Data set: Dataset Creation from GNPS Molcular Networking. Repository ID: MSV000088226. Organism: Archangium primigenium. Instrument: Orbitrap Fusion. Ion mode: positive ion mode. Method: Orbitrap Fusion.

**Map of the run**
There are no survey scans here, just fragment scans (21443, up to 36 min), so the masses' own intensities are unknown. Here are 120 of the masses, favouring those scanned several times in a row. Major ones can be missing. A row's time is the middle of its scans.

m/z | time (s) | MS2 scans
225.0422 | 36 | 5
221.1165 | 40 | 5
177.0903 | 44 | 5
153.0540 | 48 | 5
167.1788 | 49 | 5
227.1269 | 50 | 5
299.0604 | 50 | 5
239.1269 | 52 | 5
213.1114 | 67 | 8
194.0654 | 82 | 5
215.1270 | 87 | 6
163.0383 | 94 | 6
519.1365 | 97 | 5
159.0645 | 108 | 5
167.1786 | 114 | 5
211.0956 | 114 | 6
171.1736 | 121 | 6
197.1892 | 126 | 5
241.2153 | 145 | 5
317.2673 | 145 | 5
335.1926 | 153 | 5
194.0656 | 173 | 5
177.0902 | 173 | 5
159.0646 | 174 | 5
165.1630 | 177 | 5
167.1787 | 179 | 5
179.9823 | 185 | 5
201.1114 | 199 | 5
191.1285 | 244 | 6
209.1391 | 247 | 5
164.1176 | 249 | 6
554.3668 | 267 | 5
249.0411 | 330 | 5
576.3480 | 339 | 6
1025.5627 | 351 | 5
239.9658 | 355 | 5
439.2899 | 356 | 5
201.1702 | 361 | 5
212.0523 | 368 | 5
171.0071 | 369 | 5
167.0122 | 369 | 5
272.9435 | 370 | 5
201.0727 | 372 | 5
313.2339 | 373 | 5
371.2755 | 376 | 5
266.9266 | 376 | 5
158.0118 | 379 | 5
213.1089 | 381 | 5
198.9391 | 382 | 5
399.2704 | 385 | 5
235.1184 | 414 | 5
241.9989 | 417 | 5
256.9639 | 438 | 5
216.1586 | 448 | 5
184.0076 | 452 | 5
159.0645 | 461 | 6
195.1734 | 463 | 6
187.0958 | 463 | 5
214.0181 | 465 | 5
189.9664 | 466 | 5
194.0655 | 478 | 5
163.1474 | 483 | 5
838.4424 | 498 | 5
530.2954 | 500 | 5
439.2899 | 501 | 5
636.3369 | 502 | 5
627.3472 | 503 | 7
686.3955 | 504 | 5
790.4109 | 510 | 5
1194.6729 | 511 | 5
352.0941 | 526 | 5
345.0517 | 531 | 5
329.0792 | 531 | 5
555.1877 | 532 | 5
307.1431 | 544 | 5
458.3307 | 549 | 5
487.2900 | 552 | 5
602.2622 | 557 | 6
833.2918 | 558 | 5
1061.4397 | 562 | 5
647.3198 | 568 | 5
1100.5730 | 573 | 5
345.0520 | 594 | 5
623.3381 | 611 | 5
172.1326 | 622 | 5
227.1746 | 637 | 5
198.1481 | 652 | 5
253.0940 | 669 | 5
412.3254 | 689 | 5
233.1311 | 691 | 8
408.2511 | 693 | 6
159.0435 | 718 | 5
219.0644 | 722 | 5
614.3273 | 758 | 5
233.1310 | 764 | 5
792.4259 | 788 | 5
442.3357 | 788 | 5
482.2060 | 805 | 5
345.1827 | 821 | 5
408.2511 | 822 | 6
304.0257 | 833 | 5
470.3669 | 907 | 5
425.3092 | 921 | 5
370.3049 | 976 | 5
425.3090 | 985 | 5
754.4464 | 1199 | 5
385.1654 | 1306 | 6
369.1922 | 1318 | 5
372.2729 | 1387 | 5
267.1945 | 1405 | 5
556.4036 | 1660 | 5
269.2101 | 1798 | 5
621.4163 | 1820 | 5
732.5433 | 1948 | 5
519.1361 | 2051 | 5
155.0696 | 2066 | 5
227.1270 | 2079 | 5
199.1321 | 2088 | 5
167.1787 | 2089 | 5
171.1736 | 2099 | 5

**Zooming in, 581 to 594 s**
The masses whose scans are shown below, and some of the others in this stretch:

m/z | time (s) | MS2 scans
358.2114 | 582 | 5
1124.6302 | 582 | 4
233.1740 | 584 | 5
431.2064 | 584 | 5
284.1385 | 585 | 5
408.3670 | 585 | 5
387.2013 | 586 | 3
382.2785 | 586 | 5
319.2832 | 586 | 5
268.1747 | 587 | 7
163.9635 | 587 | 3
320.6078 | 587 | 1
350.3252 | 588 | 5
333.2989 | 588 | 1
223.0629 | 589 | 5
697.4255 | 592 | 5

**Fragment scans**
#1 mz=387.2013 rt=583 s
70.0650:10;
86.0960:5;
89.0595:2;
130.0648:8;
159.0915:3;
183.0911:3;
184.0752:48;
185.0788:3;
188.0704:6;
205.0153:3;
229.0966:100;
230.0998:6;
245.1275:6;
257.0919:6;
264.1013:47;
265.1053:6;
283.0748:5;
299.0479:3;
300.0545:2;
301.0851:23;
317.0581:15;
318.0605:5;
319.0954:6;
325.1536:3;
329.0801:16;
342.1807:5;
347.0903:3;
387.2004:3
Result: C20H27N4O4+ fits the precursor's mass; [M+H]+ of C20H26N4O4. Structure not assigned.
Peaks: m/z 70.0650 C4H8N+; m/z 86.0960 C5H12N+; m/z 130.0648 C9H8N+; m/z 184.0752 C12H10NO+; m/z 188.0704 C11H10NO2+; m/z 229.0966 C13H13N2O2+; m/z 245.1275 C14H17N2O2+; m/z 257.0919 C14H13N2O3+; m/z 264.1013 C17H14NO2+; m/z 342.1807 C19H24N3O3+; m/z 387.2004 precursor

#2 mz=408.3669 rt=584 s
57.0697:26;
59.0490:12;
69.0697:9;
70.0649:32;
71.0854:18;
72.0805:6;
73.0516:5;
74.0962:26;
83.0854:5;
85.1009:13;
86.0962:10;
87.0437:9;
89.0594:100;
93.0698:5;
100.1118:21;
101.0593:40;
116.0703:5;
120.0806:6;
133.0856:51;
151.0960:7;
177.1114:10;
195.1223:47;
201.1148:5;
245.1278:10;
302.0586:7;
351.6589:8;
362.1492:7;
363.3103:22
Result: Ion formula C22H50NO5+; adduct and structure open. Estimated probability 0.92.
Peaks: m/z 57.0697 C4H9+; m/z 59.0490 C3H7O+; m/z 69.0697 C5H9+; m/z 71.0854 C5H11+; m/z 83.0854 C6H11+; m/z 85.1009 C6H13+; m/z 87.0437 C4H7O2+; m/z 93.0698 C7H9+; m/z 101.0593 C5H9O2+; m/z 151.0960 C6H15O4+; m/z 195.1223 C8H19O5+

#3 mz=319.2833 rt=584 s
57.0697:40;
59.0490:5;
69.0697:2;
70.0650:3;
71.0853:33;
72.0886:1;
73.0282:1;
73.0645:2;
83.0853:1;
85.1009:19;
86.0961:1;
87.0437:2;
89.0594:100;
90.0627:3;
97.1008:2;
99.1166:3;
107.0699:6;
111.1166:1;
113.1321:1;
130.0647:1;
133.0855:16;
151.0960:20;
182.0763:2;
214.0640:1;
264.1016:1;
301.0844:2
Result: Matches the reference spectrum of Triethylene Glycol Monododecyl Ether. Formula C18H38O4, ion [M+H]+, structure CCCCCCCCCCCCOCCOCCOCCO. Chain isomers are possible.
Peaks: m/z 57.0697 C4H9+; m/z 71.0853 C5H11+; m/z 73.0645 C4H9O+; m/z 85.1009 C6H13+; m/z 97.1008 C7H13+; m/z 99.1166 C7H15+; m/z 107.0699 C4H11O3+; m/z 151.0960 C6H15O4+

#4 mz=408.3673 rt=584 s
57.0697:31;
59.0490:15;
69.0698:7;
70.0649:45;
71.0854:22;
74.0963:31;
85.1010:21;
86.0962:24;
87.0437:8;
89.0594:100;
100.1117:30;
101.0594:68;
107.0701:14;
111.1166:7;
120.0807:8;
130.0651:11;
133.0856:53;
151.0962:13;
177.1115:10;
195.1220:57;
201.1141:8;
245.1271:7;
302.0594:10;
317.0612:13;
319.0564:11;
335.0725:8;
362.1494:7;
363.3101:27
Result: Ion formula C22H50NO5+; adduct and structure open. Estimated probability 0.92.
Peaks: m/z 57.0697 C4H9+; m/z 59.0490 C3H7O+; m/z 69.0698 C5H9+; m/z 71.0854 C5H11+; m/z 85.1010 C6H13+; m/z 87.0437 C4H7O2+; m/z 101.0594 C5H9O2+; m/z 107.0701 C4H11O3+; m/z 111.1166 C8H15+; m/z 151.0962 C6H15O4+; m/z 195.1220 C8H19O5+; m/z 363.3101 C20H43O5+

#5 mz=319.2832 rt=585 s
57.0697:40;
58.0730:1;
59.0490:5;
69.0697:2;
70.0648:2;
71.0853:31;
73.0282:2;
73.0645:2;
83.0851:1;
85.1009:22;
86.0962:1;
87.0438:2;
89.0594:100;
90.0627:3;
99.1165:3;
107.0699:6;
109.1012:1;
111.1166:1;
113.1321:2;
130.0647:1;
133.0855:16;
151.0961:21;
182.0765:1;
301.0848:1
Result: Putatively Triethylene Glycol Monododecyl Ether (C18H38O4, [M+H]+): O(CCOCCO)CCOCCCCCCCCCCCC The spectrum does not place double bonds or branches.
Peaks: m/z 57.0697 C4H9+; m/z 71.0853 C5H11+; m/z 73.0645 C4H9O+; m/z 85.1009 C6H13+; m/z 99.1165 C7H15+; m/z 107.0699 C4H11O3+; m/z 151.0961 C6H15O4+

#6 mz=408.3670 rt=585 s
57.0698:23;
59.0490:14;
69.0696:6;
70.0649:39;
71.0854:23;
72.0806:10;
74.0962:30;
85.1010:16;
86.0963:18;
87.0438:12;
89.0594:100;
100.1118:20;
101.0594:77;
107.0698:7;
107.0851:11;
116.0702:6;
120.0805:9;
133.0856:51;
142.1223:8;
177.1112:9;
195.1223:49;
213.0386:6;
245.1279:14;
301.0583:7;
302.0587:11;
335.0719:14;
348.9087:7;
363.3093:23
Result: Ion formula C22H50NO5+; adduct and structure open. Estimated probability 0.92.
Peaks: m/z 57.0698 C4H9+; m/z 59.0490 C3H7O+; m/z 69.0696 C5H9+; m/z 71.0854 C5H11+; m/z 85.1010 C6H13+; m/z 87.0438 C4H7O2+; m/z 101.0594 C5H9O2+; m/z 107.0698 C4H11O3+; m/z 107.0851 C8H11+; m/z 195.1223 C8H19O5+; m/z 363.3093 C20H43O5+

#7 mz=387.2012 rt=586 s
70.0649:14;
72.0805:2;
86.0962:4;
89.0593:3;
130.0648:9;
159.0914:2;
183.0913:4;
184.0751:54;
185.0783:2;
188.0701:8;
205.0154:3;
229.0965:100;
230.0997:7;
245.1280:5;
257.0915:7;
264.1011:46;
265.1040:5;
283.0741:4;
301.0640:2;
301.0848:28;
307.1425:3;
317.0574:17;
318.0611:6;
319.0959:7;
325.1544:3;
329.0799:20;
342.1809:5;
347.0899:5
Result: Small ions: 130.0648 C9H8N+, 70.0649 C4H8N+. Ranked ion formulas (unconfirmed): C20H27N4O4+, score 0.46.

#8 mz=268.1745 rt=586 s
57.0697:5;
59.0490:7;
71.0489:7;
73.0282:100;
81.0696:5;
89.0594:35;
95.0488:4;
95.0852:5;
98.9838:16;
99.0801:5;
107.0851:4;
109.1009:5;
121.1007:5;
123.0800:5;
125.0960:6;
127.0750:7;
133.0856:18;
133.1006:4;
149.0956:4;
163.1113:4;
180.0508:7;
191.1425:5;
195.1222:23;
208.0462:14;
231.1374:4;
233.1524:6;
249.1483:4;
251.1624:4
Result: Ion C11H26NO6+, likely [M+NH4]+ of C11H22O6; structure open. Estimated probability 0.97.
Peaks: m/z 57.0697 C4H9+; m/z 59.0490 C3H7O+; m/z 71.0489 C4H7O+; m/z 73.0282 C3H5O2+; m/z 81.0696 C6H9+; m/z 89.0594 C4H9O2+; m/z 95.0852 C7H11+; m/z 99.0801 C6H11O+; m/z 107.0851 C8H11+; m/z 109.1009 C8H13+; m/z 121.1007 C9H13+; m/z 123.0800 C8H11O+; m/z 125.0960 C8H13O+; m/z 127.0750 C7H11O2+; m/z 133.0856 C6H13O3+; m/z 133.1006 C10H13+; m/z 195.1222 C8H19O5+

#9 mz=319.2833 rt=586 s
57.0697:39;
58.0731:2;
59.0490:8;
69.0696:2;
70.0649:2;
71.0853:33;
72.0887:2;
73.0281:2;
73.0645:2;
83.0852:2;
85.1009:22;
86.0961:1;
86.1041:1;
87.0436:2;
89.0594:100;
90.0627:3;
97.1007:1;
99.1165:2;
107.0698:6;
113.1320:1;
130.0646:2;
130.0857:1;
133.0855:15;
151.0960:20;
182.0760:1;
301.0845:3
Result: Neutral formula C18H38O4 ([M+H]+); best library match Triethylene Glycol Monododecyl Ether, SMILES CCCCCCCCCCCCOCCOCCOCCO. The spectrum does not place double bonds or branches.
Peaks: m/z 57.0697 C4H9+; m/z 71.0853 C5H11+; m/z 73.0645 C4H9O+; m/z 85.1009 C6H13+; m/z 97.1007 C7H13+; m/z 99.1165 C7H15+; m/z 107.0698 C4H11O3+; m/z 151.0960 C6H15O4+

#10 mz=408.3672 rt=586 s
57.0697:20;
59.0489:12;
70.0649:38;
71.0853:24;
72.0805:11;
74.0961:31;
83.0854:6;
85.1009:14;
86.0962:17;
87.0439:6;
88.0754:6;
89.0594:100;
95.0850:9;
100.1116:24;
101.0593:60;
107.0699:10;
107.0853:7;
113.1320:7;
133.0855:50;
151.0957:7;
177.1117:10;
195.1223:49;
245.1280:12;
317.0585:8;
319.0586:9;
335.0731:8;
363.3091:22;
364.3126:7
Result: Ion formula C22H50NO5+; adduct and structure open. Estimated probability 0.92.
Peaks: m/z 57.0697 C4H9+; m/z 59.0489 C3H7O+; m/z 71.0853 C5H11+; m/z 83.0854 C6H11+; m/z 85.1009 C6H13+; m/z 87.0439 C4H7O2+; m/z 95.0850 C7H11+; m/z 101.0593 C5H9O2+; m/z 107.0699 C4H11O3+; m/z 107.0853 C8H11+; m/z 113.1320 C8H17+; m/z 151.0957 C6H15O4+; m/z 195.1223 C8H19O5+; m/z 363.3091 C20H43O5+

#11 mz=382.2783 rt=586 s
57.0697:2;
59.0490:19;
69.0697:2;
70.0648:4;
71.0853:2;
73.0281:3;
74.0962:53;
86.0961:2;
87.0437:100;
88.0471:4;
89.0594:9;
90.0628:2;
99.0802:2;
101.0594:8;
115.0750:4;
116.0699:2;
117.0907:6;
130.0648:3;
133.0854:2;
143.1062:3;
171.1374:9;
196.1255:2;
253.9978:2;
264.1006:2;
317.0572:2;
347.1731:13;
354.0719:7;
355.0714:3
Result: Ion formula C18H40NO7+; adduct and structure open. Estimated probability 0.97.
Peaks: m/z 59.0490 C3H7O+; m/z 87.0437 C4H7O2+; m/z 89.0594 C4H9O2+; m/z 101.0594 C5H9O2+; m/z 117.0907 C6H13O2+; m/z 171.1374 C10H19O2+

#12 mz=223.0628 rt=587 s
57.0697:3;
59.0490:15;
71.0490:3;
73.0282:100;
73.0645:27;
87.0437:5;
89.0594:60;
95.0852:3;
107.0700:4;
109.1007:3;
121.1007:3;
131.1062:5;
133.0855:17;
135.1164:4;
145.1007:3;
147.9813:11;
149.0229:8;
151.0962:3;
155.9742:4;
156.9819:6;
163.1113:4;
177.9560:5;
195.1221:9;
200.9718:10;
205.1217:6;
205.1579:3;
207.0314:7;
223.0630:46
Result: Small ions: 133.0855 C6H13O3+, 131.1062 C7H15O2+, 89.0594 C4H9O2+, 73.0645 C4H9O+, 73.0282 C3H5O2+, 59.0490 C3H7O+.

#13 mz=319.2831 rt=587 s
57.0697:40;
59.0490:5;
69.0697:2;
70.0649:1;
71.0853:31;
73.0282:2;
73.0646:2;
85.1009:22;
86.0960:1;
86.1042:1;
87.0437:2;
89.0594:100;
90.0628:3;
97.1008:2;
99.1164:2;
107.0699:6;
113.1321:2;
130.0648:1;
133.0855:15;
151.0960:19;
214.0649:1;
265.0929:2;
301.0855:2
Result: C18H38O4, seen as [M+H]+. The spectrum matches Triethylene Glycol Monododecyl Ether, CCCCCCCCCCCCOCCOCCOCCO (MSI level 2). Chain isomers are possible.
Peaks: m/z 57.0697 C4H9+; m/z 71.0853 C5H11+; m/z 73.0646 C4H9O+; m/z 85.1009 C6H13+; m/z 97.1008 C7H13+; m/z 99.1164 C7H15+; m/z 107.0699 C4H11O3+; m/z 151.0960 C6H15O4+

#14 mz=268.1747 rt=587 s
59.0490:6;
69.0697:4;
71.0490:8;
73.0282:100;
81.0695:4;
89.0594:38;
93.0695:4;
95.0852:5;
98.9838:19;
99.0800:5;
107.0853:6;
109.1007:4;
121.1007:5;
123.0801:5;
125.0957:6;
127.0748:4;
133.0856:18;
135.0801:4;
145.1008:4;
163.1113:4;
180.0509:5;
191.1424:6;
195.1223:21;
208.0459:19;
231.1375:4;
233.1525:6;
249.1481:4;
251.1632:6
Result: Ion C11H26NO6+, likely [M+NH4]+ of C11H22O6; structure open. Estimated probability 0.97.
Peaks: m/z 59.0490 C3H7O+; m/z 69.0697 C5H9+; m/z 71.0490 C4H7O+; m/z 73.0282 C3H5O2+; m/z 81.0695 C6H9+; m/z 89.0594 C4H9O2+; m/z 95.0852 C7H11+; m/z 99.0800 C6H11O+; m/z 107.0853 C8H11+; m/z 109.1007 C8H13+; m/z 121.1007 C9H13+; m/z 123.0801 C8H11O+; m/z 125.0957 C8H13O+; m/z 127.0748 C7H11O2+; m/z 133.0856 C6H13O3+; m/z 135.0801 C9H11O+; m/z 195.1223 C8H19O5+

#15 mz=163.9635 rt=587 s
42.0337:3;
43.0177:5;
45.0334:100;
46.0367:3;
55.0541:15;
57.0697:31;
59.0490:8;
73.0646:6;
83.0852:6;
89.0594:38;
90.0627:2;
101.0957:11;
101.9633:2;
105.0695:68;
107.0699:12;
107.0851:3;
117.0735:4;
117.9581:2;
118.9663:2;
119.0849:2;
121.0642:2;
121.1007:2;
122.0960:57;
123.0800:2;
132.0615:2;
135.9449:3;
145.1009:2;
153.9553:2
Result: Unknown.

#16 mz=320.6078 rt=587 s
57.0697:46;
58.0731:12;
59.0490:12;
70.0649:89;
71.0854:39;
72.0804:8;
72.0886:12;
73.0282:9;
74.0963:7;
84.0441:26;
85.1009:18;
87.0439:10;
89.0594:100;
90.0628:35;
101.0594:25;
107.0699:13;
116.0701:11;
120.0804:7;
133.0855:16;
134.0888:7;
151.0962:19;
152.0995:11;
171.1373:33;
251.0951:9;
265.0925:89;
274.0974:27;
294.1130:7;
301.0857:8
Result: Small ions: 120.0804 C8H10N+, 116.0701 C5H10NO2+, 107.0699 C4H11O3+, 101.0594 C5H9O2+, 89.0594 C4H9O2+, 87.0439 C4H7O2+, 85.1009 C6H13+, 84.0441 C4H6NO+, 74.0963 C4H12N+, 73.0282 C3H5O2+, 72.0804 C4H10N+, 71.0854 C5H11+, 70.0649 C4H8N+, 59.0490 C3H7O+, 57.0697 C4H9+.

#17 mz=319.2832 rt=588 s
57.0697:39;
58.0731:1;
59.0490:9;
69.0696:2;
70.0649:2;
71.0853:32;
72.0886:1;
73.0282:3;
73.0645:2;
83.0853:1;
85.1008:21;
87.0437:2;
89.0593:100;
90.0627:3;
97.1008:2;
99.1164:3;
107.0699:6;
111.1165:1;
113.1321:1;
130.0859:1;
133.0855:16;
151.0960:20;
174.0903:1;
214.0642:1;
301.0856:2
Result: Triethylene Glycol Monododecyl Ether, C18H38O4, [M+H]+, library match (level 2). SMILES CCCCCCCCCCCCOCCOCCOCCO Branching and double-bond position are not determined by this spectrum.
Peaks: m/z 57.0697 C4H9+; m/z 71.0853 C5H11+; m/z 73.0645 C4H9O+; m/z 85.1008 C6H13+; m/z 97.1008 C7H13+; m/z 99.1164 C7H15+; m/z 107.0699 C4H11O3+; m/z 151.0960 C6H15O4+

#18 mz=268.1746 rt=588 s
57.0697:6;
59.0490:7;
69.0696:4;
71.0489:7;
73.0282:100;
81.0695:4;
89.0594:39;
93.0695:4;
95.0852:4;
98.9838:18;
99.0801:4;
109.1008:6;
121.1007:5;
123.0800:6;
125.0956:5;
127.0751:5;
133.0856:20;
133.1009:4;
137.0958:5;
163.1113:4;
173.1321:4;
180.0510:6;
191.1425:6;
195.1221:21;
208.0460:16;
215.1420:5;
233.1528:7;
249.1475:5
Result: Ion C11H26NO6+, likely [M+NH4]+ of C11H22O6; structure open. Estimated probability 0.97.
Peaks: m/z 57.0697 C4H9+; m/z 59.0490 C3H7O+; m/z 71.0489 C4H7O+; m/z 73.0282 C3H5O2+; m/z 81.0695 C6H9+; m/z 89.0594 C4H9O2+; m/z 95.0852 C7H11+; m/z 109.1008 C8H13+; m/z 121.1007 C9H13+; m/z 123.0800 C8H11O+; m/z 125.0956 C8H13O+; m/z 127.0751 C7H11O2+; m/z 133.0856 C6H13O3+; m/z 137.0958 C9H13O+; m/z 195.1221 C8H19O5+

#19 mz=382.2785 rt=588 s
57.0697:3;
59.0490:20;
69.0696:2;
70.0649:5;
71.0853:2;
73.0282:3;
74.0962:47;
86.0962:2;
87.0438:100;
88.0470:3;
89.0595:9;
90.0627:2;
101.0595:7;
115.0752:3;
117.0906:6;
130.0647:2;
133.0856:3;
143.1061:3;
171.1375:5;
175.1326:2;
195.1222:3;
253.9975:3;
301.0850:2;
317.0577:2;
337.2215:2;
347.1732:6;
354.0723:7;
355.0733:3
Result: Best ion formula, uncertain: C18H40NO7+. Estimated probability 0.84.
Peaks: m/z 59.0490 C3H7O+; m/z 87.0438 C4H7O2+; m/z 89.0595 C4H9O2+; m/z 101.0595 C5H9O2+; m/z 117.0906 C6H13O2+; m/z 171.1375 C10H19O2+

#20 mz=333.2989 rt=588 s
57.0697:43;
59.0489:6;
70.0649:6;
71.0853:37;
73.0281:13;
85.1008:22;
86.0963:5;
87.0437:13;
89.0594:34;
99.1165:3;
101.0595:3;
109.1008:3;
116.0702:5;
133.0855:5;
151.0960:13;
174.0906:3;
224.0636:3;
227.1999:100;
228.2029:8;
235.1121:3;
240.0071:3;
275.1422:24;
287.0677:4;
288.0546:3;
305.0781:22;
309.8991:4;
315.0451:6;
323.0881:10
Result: Best ion formula, uncertain: C19H41O4+. Another ion of the same compound would help confirm this. Estimated probability 0.87.
Peaks: m/z 57.0697 C4H9+; m/z 59.0489 C3H7O+; m/z 71.0853 C5H11+; m/z 73.0281 C3H5O2+; m/z 85.1008 C6H13+; m/z 87.0437 C4H7O2+; m/z 151.0960 C6H15O4+

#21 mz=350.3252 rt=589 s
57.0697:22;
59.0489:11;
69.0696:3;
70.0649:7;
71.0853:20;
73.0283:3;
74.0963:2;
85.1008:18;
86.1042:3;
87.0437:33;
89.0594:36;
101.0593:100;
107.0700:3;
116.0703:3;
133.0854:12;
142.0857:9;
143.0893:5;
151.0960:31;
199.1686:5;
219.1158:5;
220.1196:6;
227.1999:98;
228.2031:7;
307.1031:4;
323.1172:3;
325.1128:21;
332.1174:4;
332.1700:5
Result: Ion C19H44NO4+, likely [M+NH4]+ of C19H40O4; structure open. Estimated probability 0.87. Likely class: Organooxygen compounds.
Peaks: m/z 57.0697 C4H9+; m/z 59.0489 C3H7O+; m/z 71.0853 C5H11+; m/z 85.1008 C6H13+; m/z 87.0437 C4H7O2+; m/z 101.0593 C5H9O2+; m/z 151.0960 C6H15O4+
Possible structures for C19H40O4 [M+NH4]+ (probability): 0.45 2-[2-(2-tridecoxyethoxy)ethoxy]ethanol, CCCCCCCCCCCCCOCCOCCOCCO; 0.05 2-[2-[2-(11-methyldodecoxy)ethoxy]ethoxy]ethanol, CC(C)CCCCCCCCCCOCCOCCOCCO; 0.50 other

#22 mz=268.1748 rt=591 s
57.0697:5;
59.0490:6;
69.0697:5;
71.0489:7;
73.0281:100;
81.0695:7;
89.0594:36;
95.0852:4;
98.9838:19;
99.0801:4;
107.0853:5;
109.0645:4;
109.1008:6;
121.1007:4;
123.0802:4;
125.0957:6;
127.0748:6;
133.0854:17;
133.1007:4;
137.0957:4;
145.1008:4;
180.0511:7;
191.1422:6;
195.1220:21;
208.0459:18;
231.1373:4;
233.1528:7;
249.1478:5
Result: Ion C11H26NO6+, likely [M+NH4]+ of C11H22O6; structure open. Estimated probability 0.96.
Peaks: m/z 57.0697 C4H9+; m/z 59.0490 C3H7O+; m/z 69.0697 C5H9+; m/z 71.0489 C4H7O+; m/z 73.0281 C3H5O2+; m/z 81.0695 C6H9+; m/z 89.0594 C4H9O2+; m/z 95.0852 C7H11+; m/z 107.0853 C8H11+; m/z 109.1008 C8H13+; m/z 123.0802 C8H11O+; m/z 125.0957 C8H13O+; m/z 127.0748 C7H11O2+; m/z 133.0854 C6H13O3+; m/z 133.1007 C10H13+; m/z 137.0957 C9H13O+; m/z 195.1220 C8H19O5+

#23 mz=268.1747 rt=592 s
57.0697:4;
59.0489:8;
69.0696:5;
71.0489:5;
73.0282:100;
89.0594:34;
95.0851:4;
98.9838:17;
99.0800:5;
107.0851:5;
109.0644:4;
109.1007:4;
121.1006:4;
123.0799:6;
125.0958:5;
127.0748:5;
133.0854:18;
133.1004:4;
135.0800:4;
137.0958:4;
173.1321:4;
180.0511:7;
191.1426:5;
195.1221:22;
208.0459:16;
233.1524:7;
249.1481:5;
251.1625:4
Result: Ion C11H26NO6+, likely [M+NH4]+ of C11H22O6; structure open. Estimated probability 0.97.
Peaks: m/z 59.0489 C3H7O+; m/z 69.0696 C5H9+; m/z 71.0489 C4H7O+; m/z 73.0282 C3H5O2+; m/z 89.0594 C4H9O2+; m/z 95.0851 C7H11+; m/z 99.0800 C6H11O+; m/z 107.0851 C8H11+; m/z 109.1007 C8H13+; m/z 121.1006 C9H13+; m/z 123.0799 C8H11O+; m/z 125.0958 C8H13O+; m/z 127.0748 C7H11O2+; m/z 133.0854 C6H13O3+; m/z 133.1004 C10H13+; m/z 195.1221 C8H19O5+

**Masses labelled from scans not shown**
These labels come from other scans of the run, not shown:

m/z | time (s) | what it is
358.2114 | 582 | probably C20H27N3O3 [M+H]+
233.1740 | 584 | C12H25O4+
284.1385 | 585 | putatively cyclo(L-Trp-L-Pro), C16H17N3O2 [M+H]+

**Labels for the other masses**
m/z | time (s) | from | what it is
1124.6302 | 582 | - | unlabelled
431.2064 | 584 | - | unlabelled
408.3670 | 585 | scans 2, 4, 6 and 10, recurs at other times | C22H50NO5+ (perhaps background, or a peak's tail)
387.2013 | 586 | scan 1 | probably C20H26N4O4 [M+H]+
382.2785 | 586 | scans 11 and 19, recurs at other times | C18H40NO7+ (perhaps background, or a peak's tail)
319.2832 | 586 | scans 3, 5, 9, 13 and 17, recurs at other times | putatively Triethylene Glycol Monododecyl Ether or an isomer, C18H38O4 [M+H]+, usually a lab contaminant (perhaps background, or a peak's tail)
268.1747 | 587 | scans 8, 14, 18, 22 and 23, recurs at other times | probably C11H22O6 [M+NH4]+ (perhaps background, or a peak's tail)
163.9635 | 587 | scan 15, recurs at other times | unlabelled (perhaps background, or a peak's tail)
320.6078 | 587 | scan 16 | unlabelled
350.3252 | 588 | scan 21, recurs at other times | probably C19H40O4 [M+NH4]+ (perhaps background, or a peak's tail)
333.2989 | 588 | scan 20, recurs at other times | tentatively C19H41O4+ (perhaps background, or a peak's tail)
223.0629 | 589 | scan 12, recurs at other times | unlabelled (perhaps background, or a peak's tail)
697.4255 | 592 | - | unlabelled